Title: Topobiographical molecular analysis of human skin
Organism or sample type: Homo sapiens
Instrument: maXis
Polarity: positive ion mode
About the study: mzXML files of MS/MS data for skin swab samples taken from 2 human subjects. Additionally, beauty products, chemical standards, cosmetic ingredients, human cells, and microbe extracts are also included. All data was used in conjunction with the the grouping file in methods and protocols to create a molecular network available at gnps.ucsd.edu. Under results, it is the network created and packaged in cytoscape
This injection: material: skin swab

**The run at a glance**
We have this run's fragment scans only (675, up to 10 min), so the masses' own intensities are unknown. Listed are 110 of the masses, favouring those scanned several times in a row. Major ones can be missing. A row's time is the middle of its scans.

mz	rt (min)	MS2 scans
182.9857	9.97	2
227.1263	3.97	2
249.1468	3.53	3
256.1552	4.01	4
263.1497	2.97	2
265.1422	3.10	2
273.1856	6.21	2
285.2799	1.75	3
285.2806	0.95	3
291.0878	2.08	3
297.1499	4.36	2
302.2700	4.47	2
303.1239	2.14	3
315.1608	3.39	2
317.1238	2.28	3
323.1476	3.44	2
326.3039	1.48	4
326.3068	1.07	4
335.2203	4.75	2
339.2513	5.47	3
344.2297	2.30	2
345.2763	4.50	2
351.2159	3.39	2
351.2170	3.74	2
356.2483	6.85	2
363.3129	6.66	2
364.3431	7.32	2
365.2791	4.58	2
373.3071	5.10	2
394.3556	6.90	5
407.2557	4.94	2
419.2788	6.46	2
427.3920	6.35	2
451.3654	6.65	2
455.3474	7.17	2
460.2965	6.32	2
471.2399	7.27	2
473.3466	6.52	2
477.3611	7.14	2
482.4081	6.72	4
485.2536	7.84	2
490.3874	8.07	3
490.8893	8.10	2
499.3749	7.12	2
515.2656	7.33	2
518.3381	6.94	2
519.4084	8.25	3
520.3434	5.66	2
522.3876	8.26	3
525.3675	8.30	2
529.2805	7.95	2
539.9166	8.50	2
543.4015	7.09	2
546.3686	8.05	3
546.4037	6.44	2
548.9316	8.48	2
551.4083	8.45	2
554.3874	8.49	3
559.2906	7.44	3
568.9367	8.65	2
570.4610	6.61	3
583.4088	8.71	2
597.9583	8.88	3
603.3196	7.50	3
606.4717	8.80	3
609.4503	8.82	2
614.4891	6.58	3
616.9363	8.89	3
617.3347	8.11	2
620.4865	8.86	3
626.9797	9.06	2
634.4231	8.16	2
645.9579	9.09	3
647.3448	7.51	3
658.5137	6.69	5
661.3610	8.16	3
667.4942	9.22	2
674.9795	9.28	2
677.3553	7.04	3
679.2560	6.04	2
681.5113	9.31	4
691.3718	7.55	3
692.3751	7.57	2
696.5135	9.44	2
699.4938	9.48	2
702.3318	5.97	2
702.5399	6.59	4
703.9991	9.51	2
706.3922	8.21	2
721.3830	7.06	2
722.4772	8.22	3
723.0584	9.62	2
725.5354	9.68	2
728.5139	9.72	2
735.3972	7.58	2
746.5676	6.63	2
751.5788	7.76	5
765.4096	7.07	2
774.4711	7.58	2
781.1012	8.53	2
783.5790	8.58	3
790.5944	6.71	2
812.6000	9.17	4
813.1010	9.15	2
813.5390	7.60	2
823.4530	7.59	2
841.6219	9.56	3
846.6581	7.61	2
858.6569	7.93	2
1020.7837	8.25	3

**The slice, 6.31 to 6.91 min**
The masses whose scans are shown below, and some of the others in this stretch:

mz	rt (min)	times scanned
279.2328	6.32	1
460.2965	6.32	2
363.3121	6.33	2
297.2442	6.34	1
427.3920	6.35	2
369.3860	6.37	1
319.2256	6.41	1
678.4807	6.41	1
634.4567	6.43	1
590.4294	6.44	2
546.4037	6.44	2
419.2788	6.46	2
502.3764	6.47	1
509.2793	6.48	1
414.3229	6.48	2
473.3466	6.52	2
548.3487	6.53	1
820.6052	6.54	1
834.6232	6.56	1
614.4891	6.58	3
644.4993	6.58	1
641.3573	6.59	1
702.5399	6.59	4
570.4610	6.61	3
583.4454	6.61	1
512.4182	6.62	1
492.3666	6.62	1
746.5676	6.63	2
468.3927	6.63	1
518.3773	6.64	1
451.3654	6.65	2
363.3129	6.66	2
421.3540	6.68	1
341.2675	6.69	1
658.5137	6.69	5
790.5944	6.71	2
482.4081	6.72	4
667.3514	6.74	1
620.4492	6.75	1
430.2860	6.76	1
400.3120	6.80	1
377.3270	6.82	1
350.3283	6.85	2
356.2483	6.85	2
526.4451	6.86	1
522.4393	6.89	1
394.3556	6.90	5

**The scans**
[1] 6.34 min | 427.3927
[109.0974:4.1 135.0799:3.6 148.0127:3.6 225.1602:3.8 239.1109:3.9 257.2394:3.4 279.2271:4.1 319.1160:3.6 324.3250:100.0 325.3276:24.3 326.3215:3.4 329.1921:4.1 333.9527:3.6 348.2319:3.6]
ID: Tentative composition C25H51N2O3+. This scan alone may not settle the call. Confidence 0.88.
Peak assignments:
  324.3250 C21H42NO+ (loss of C4H9NO2)
Candidates for C25H50N2O3 [M+H]+, with the chance of each:
  carboxymethyl-dimethyl-[3-(octadecanoylamino)propyl]azanium, CCCCCCCCCCCCCCCCCC(=O)NCCC[N+](C)(C)CC(=O)[O-], p=0.47
  CC(C)CCCCCCCCCCCCCCC(=O)NCCC[N+](C)(C)CC(=O)[O-], p=0.03
  other, p=0.50

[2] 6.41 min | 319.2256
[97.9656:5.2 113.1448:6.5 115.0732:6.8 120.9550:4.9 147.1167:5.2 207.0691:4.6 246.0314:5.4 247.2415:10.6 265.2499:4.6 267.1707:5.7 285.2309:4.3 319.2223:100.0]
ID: Tentative composition C18H32NaO3+. This ion alone may not settle the call.

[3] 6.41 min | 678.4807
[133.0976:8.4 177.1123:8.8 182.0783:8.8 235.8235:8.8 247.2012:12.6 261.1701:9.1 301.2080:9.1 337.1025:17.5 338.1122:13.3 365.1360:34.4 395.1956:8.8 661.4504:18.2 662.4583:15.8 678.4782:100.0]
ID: Tentative composition C35H68NO11+. This scan alone may not settle the call.

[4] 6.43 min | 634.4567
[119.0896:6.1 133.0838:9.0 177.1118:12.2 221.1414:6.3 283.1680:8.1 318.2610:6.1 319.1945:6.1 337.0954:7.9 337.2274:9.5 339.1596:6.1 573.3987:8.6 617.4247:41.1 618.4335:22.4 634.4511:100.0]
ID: Tentatively Nonoxynol-9, CCCCCCCCCc1ccc(OCCOCCOCCOCCOCCOCCOCCOCCOCCO)cc1 (C33H60O10, [M+NH4]+). This scan alone may not settle the call. Confidence 0.52.
Peak assignments:
  634.4511 C33H64NO10+ (precursor)
  617.4247 C33H61O10+ (loss of NH3)
  573.3987 C31H57O9+ (loss of C2H7NO)
  318.2610 C17H36NO4+
  283.1680 C19H23O2+
  177.1118 C8H17O4+
  133.0838 C6H13O3+
Candidates for C33H60O10 [M+NH4]+, with the chance of each:
  Nonoxynol-9, CCCCCCCCCc1ccc(OCCOCCOCCOCCOCCOCCOCCOCCOCCO)cc1, p=0.52
  other, p=0.48

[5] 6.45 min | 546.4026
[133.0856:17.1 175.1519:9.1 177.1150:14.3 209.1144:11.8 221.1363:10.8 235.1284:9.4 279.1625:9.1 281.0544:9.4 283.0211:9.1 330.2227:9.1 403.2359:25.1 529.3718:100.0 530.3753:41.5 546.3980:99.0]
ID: C29H56NO8+; most likely C29H52O8 as [M+NH4]+. No structure assigned. This scan alone may not settle the call. Confidence 0.80.
Peak assignments:
  546.3980 C29H56NO8+ (precursor)
  529.3718 C29H53O8+ (loss of NH3)
  330.2227 C17H32NO5+
  209.1144 C12H17O3+
Candidates for C29H52O8 [M+NH4]+, with the chance of each:
  CCCCCCC(C)(C)c1ccc(OCCOCCOCCOCCOCCOCCOCCO)cc1, p=0.06
  CCCCCCCCCc1ccc(OCCOCCOCCOCCOCCOCCOCCO)cc1, p=0.04
  other, p=0.90

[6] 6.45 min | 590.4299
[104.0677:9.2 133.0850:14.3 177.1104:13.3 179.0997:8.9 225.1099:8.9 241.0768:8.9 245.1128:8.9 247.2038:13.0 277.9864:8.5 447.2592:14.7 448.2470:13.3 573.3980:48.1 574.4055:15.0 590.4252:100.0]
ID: The ion is C31H60NO9+. This scan alone may not settle the call. Confidence 0.93.
Peak assignments:
  590.4252 C31H60NO9+ (precursor)
  573.3980 C31H57O9+ (loss of NH3)
  448.2470 C21H38NO9+ (loss of C10H22)
  447.2592 C22H39O9+ (loss of C9H21N)
  247.2038 C17H27O+
  225.1099 C12H17O4+

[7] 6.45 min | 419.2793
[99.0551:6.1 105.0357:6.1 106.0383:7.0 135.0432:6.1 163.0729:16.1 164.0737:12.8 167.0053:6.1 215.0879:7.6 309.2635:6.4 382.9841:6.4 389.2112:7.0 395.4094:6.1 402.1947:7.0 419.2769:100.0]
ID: Tentative composition C23H40NaO5+. This ion alone may not settle the call.

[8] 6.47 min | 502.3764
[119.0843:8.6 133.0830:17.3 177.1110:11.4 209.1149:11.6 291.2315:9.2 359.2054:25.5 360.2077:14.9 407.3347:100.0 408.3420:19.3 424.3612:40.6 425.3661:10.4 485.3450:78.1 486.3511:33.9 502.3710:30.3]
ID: C27H52NO7+; most likely C27H48O7 as [M+NH4]+. No structure assigned. This scan alone may not settle the call. Confidence 0.83.
Peak assignments:
  502.3710 C27H52NO7+ (precursor)
  485.3450 C27H49O7+ (loss of NH3)
  408.3420 C25H46NO3+ (loss of C2H6O4)
  407.3347 C22H47O6+ (loss of C5H5NO)
  359.2054 C18H31O7+ (loss of C9H21N)
  209.1149 C12H17O3+
  119.0843 C9H11+
Candidates for C27H48O7 [M+NH4]+, with the chance of each:
  CCCCCCC(C)(C)c1ccc(OCCOCCOCCOCCOCCOCCO)cc1, p=0.13
  CCCCCCCCCc1ccc(OCCOCCOCCOCCOCCOCCO)cc1, p=0.03
  other, p=0.84

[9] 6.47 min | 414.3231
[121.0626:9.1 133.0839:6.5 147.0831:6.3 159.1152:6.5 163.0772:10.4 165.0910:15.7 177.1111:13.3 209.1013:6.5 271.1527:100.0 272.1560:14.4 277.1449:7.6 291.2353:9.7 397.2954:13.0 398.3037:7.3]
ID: C23H44NO5+; most likely C23H40O5 as [M+NH4]+. No structure assigned. Confidence 0.89.
Peak assignments:
  397.2954 C23H41O5+ (loss of NH3)
  271.1527 C14H23O5+ (loss of C9H21N)
  165.0910 C10H13O2+
  159.1152 C12H15+
  121.0626 C8H9O+
Candidates for C23H40O5 [M+NH4]+, with the chance of each:
  CCCCCCC(C)(C)c1ccc(OCCOCCOCCOCCO)cc1, p=0.49
  nonoxynol 4, CCCCCCCCCc1ccc(OCCOCCOCCOCCO)cc1, p=0.11
  other, p=0.40

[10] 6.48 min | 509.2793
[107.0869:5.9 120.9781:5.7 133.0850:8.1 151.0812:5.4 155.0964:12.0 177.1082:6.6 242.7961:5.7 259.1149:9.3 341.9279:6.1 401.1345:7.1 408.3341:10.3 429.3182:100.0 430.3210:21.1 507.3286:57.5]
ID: Tentative composition C22H46NaO9S+. This scan alone may not settle the call.

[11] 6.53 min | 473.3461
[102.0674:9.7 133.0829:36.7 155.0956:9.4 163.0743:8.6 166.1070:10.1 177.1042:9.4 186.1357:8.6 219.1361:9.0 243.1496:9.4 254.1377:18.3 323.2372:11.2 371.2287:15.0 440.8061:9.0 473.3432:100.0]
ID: Tentative composition C26H49O7+. This scan alone may not settle the call.

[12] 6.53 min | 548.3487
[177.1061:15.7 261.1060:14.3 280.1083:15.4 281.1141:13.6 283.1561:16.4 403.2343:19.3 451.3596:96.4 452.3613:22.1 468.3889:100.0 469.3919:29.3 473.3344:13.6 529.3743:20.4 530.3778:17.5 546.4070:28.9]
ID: Tentative composition C24H54NO10S+. This scan alone may not settle the call.

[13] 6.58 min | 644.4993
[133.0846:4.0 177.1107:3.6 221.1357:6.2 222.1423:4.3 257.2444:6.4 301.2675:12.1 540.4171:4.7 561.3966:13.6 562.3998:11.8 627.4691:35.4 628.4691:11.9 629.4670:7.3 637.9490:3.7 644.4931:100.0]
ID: [M+NH4]+ of C32H66O11; a weak lead is CCCCCCCCCCCCOCCOCCOCCOCCOCCOCCOCCOCCOCCOCCO or something close to it. This scan alone may not settle the call. Confidence 0.55.
Peak assignments:
  644.4931 C32H70NO11+ (precursor)
  627.4691 C32H67O11+ (loss of NH3)
  540.4171 C31H58NO6+
  257.2444 C16H33O2+
  221.1357 C10H21O5+
  177.1107 C8H17O4+
  133.0846 C6H13O3+

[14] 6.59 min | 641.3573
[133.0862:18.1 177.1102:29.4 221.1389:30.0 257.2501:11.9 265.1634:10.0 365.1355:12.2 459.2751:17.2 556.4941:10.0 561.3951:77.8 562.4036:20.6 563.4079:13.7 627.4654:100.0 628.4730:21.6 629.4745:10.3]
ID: Tentative composition C28H58NaO12S+. This ion alone may not settle the call. Confidence 0.73.
Peak assignments:
  561.3951 C28H58NaO9+ (loss of SO3)
  365.1355 C13H26NaO10+
  221.1389 C10H21O5+
  177.1102 C8H17O4+
  133.0862 C6H13O3+

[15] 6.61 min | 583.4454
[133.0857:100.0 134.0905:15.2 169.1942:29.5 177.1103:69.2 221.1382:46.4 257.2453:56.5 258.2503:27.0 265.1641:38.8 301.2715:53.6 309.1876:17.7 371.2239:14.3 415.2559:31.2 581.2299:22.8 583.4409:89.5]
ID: [M+H]+ of C30H62O10; a weak lead is Polidocanol, CCCCCCCCCCCCOCCOCCOCCOCCOCCOCCOCCOCCOCCO or something close to it. This scan alone may not settle the call. Confidence 0.52.
Peak assignments:
  583.4409 C30H63O10+ (precursor)
  415.2559 C18H39O10+ (loss of C12H24)
  371.2239 C16H35O9+
  309.1876 C14H29O7+
  301.2715 C18H37O3+
  265.1641 C12H25O6+
  257.2453 C16H33O2+
  221.1382 C10H21O5+
  177.1103 C8H17O4+
  169.1942 C12H25+
  133.0857 C6H13O3+

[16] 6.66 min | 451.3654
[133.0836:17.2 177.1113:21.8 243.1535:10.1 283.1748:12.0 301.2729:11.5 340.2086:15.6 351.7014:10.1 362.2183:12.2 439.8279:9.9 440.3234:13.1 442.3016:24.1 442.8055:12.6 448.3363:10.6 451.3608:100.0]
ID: Tentative composition C24H51O7+. This scan alone may not settle the call.

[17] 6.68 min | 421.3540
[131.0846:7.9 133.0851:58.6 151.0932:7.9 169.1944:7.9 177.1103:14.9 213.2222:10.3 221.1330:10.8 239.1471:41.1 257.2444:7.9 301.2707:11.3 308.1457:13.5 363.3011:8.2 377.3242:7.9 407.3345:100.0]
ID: C23H49O6+; most likely C23H48O6 as [M+H]+. No structure assigned. This scan alone may not settle the call. Confidence 0.84.
Peak assignments:
  407.3345 C22H47O6+ (loss of CH2)
  377.3242 C21H45O5+ (loss of C2H4O)
  301.2707 C18H37O3+ (loss of C5H12O3)
  257.2444 C16H33O2+ (loss of C7H16O4)
  239.1471 C10H23O6+ (loss of C13H26)
  213.2222 C14H29O+
  169.1944 C12H25+
  131.0846 C10H11+
Candidates for C23H48O6 [M+H]+, with the chance of each:
  2-[2-[2-[2-(2-tridecoxyethoxy)ethoxy]ethoxy]ethoxy]ethanol, CCCCCCCCCCCCCOCCOCCOCCOCCOCCO, p=0.13
  CC(C)CCCCCCCCCCOCCOCCOCCOCCOCCO, p=0.04
  other, p=0.83

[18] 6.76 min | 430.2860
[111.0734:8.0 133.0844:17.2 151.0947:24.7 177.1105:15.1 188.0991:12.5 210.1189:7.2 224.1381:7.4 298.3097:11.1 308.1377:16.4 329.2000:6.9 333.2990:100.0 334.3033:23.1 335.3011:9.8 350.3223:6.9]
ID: Tentative composition C19H44NO7S+. This ion alone may not settle the call. Confidence 0.62.
Peak assignments:
  333.2990 C19H41O4+ (loss of H3NO3S)
  177.1105 C8H17O4+
  151.0947 C6H15O4+
  133.0844 C6H13O3+

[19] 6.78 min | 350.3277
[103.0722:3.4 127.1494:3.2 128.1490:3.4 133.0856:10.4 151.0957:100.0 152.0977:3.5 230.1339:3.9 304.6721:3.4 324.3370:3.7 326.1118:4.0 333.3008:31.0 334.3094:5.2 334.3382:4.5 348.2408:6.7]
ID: C19H44NO4+; most likely C19H40O4 as [M+NH4]+. No structure assigned. This scan alone may not settle the call. Confidence 0.79.
Peak assignments:
  333.3008 C19H41O4+ (loss of NH3)
  151.0957 C6H15O4+ (loss of C13H29N)

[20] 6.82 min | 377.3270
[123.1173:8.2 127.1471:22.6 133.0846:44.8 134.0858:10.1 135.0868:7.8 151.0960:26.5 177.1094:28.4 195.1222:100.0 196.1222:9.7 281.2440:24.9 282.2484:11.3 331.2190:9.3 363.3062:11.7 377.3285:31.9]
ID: [M+H]+ of C21H44O5; a weak lead is 2-[2-[2-(2-tridecoxyethoxy)ethoxy]ethoxy]ethanol, CCCCCCCCCCCCCOCCOCCOCCOCCO or something close to it. Confidence 0.52. Class: Organooxygen compounds.
Peak assignments:
  377.3285 C21H45O5+ (precursor)
  363.3062 C20H43O5+ (loss of CH2)
  281.2440 C18H33O2+
  195.1222 C8H19O5+ (loss of C13H26)
  151.0960 C6H15O4+
  127.1471 C9H19+
  123.1173 C9H15+

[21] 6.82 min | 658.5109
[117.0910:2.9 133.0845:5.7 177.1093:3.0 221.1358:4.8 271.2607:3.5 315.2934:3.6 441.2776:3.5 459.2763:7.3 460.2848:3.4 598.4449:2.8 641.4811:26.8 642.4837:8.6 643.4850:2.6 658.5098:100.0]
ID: C33H72NO11+; most likely C33H68O11 as [M+NH4]+. No structure assigned. Confidence 0.90. Class: Organooxygen compounds. This scan alone may not settle the call.
Peak assignments:
  658.5098 C33H72NO11+ (precursor)
  641.4811 C33H69O11+ (loss of NH3)
  598.4449 C30H64NO10+ (loss of C3H8O)
  459.2763 C20H43O11+ (loss of C13H29N)
  271.2607 C17H35O2+
  221.1358 C10H21O5+
  177.1093 C8H17O4+
  133.0845 C6H13O3+
  117.0910 C6H13O2+
Candidates for C33H68O11 [M+NH4]+, with the chance of each:
  C13-Alcohol-10-ethoxylate, CCCCCCCCCCCCCOCCOCCOCCOCCOCCOCCOCCOCCOCCOCCO, p=0.33
  CC(C)CCCCCCCCCCOCCOCCOCCOCCOCCOCCOCCOCCOCCOCCO, p=0.09
  other, p=0.58

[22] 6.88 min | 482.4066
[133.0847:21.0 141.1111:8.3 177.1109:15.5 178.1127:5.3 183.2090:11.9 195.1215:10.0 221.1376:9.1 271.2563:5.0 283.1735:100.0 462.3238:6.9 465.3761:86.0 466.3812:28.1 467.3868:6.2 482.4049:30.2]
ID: C25H56NO7+; most likely C25H52O7 as [M+NH4]+. No structure assigned. Confidence 0.84. Class: Organooxygen compounds.
Peak assignments:
  482.4049 C25H56NO7+ (precursor)
  465.3761 C25H53O7+ (loss of NH3)
  283.1735 C12H27O7+ (loss of C13H29N)
  195.1215 C8H19O5+
  183.2090 C13H27+
Candidates for C25H52O7 [M+NH4]+, with the chance of each:
  CCCCCCCCCCCCCOCCOCCOCCOCCOCCOCCO, p=0.33
  CC(C)CCCCCCCCCCOCCOCCOCCOCCOCCOCCO, p=0.15
  other, p=0.52

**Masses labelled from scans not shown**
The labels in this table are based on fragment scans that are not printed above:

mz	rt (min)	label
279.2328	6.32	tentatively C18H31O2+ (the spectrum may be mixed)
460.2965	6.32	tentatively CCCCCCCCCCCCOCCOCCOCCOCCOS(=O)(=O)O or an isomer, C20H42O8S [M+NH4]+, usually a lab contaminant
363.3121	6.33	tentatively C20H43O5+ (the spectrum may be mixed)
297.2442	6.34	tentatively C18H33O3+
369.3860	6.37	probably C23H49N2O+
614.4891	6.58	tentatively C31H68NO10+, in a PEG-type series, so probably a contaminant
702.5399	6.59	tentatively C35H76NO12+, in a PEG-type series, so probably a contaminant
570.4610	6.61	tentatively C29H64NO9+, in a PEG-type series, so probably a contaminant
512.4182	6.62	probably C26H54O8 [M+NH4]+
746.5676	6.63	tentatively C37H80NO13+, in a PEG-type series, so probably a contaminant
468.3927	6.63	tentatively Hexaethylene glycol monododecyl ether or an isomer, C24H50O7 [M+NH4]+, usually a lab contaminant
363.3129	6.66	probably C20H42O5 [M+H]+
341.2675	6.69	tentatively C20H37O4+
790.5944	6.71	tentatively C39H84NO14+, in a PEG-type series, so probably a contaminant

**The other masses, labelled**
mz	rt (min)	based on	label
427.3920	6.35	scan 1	tentatively C25H51N2O3+
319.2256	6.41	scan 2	tentatively C18H32NaO3+
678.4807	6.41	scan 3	tentatively C35H68NO11+, in a PEG-type series, so probably a contaminant
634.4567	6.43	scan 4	tentatively Nonoxynol-9, C33H60O10 [M+NH4]+, usually a lab contaminant
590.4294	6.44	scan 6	probably C31H60NO9+, in a PEG-type series, so probably a contaminant
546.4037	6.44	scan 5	probably C29H52O8 [M+NH4]+, in a PEG-type series, so probably a contaminant
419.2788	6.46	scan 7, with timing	probably [M+Na]+ of the molecule that gives 414.3229 (C23H40O5)
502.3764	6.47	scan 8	probably C27H48O7 [M+NH4]+, in a PEG-type series, so probably a contaminant
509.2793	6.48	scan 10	tentatively C22H46NaO9S+
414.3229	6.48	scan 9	probably C23H40O5 [M+NH4]+
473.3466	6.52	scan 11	tentatively C26H49O7+
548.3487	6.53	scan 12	tentatively C24H54NO10S+
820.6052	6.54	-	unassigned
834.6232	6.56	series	likely an ethoxylated polymer, one of a series 44.026 Da apart in neutral mass
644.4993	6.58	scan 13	tentatively CCCCCCCCCCCCOCCOCCOCCOCCOCCOCCOCCOCCOCCOCCO or an isomer, C32H66O11 [M+NH4]+, usually a lab contaminant
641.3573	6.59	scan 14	tentatively C28H58NaO12S+
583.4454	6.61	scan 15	tentatively Polidocanol or an isomer, C30H62O10 [M+H]+, usually a lab contaminant
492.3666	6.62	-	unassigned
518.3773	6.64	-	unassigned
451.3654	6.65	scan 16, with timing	probably [M+H]+ of the molecule that gives 468.3927 (tentatively Hexaethylene glycol monododecyl ether or an isomer), usually a lab contaminant
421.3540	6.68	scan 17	probably C23H48O6 [M+H]+
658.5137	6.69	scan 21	probably C33H68O11 [M+NH4]+, in a PEG-type series, so probably a contaminant
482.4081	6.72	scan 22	probably C25H52O7 [M+NH4]+
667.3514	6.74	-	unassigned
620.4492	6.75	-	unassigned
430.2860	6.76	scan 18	tentatively C19H44NO7S+
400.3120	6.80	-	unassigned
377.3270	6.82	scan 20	tentatively 2-[2-[2-(2-tridecoxyethoxy)ethoxy]ethoxy]ethanol or an isomer, C21H44O5 [M+H]+, usually a lab contaminant
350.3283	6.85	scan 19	probably C19H40O4 [M+NH4]+
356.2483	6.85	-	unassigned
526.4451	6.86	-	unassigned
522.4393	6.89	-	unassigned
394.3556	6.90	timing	probably [M+NH4]+ of the molecule that gives 377.3270 (C21H44O5), usually a lab contaminant

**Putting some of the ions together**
- At 6.48 min, 2 masses probably come from one molecule, C23H40O5: 414.3229 [M+NH4]+ and 419.2788 [M+Na]+.
- At 6.63 min, 2 masses probably come from one molecule, tentatively Hexaethylene glycol monododecyl ether or an isomer (C24H50O7), usually a lab contaminant: 468.3927 [M+NH4]+ and 451.3654 [M+H]+.
- At 6.82 min, 2 masses probably come from one molecule, tentatively 2-[2-[2-(2-tridecoxyethoxy)ethoxy]ethoxy]ethanol or an isomer (C21H44O5), usually a lab contaminant: 377.3270 [M+H]+ and 394.3556 [M+NH4]+.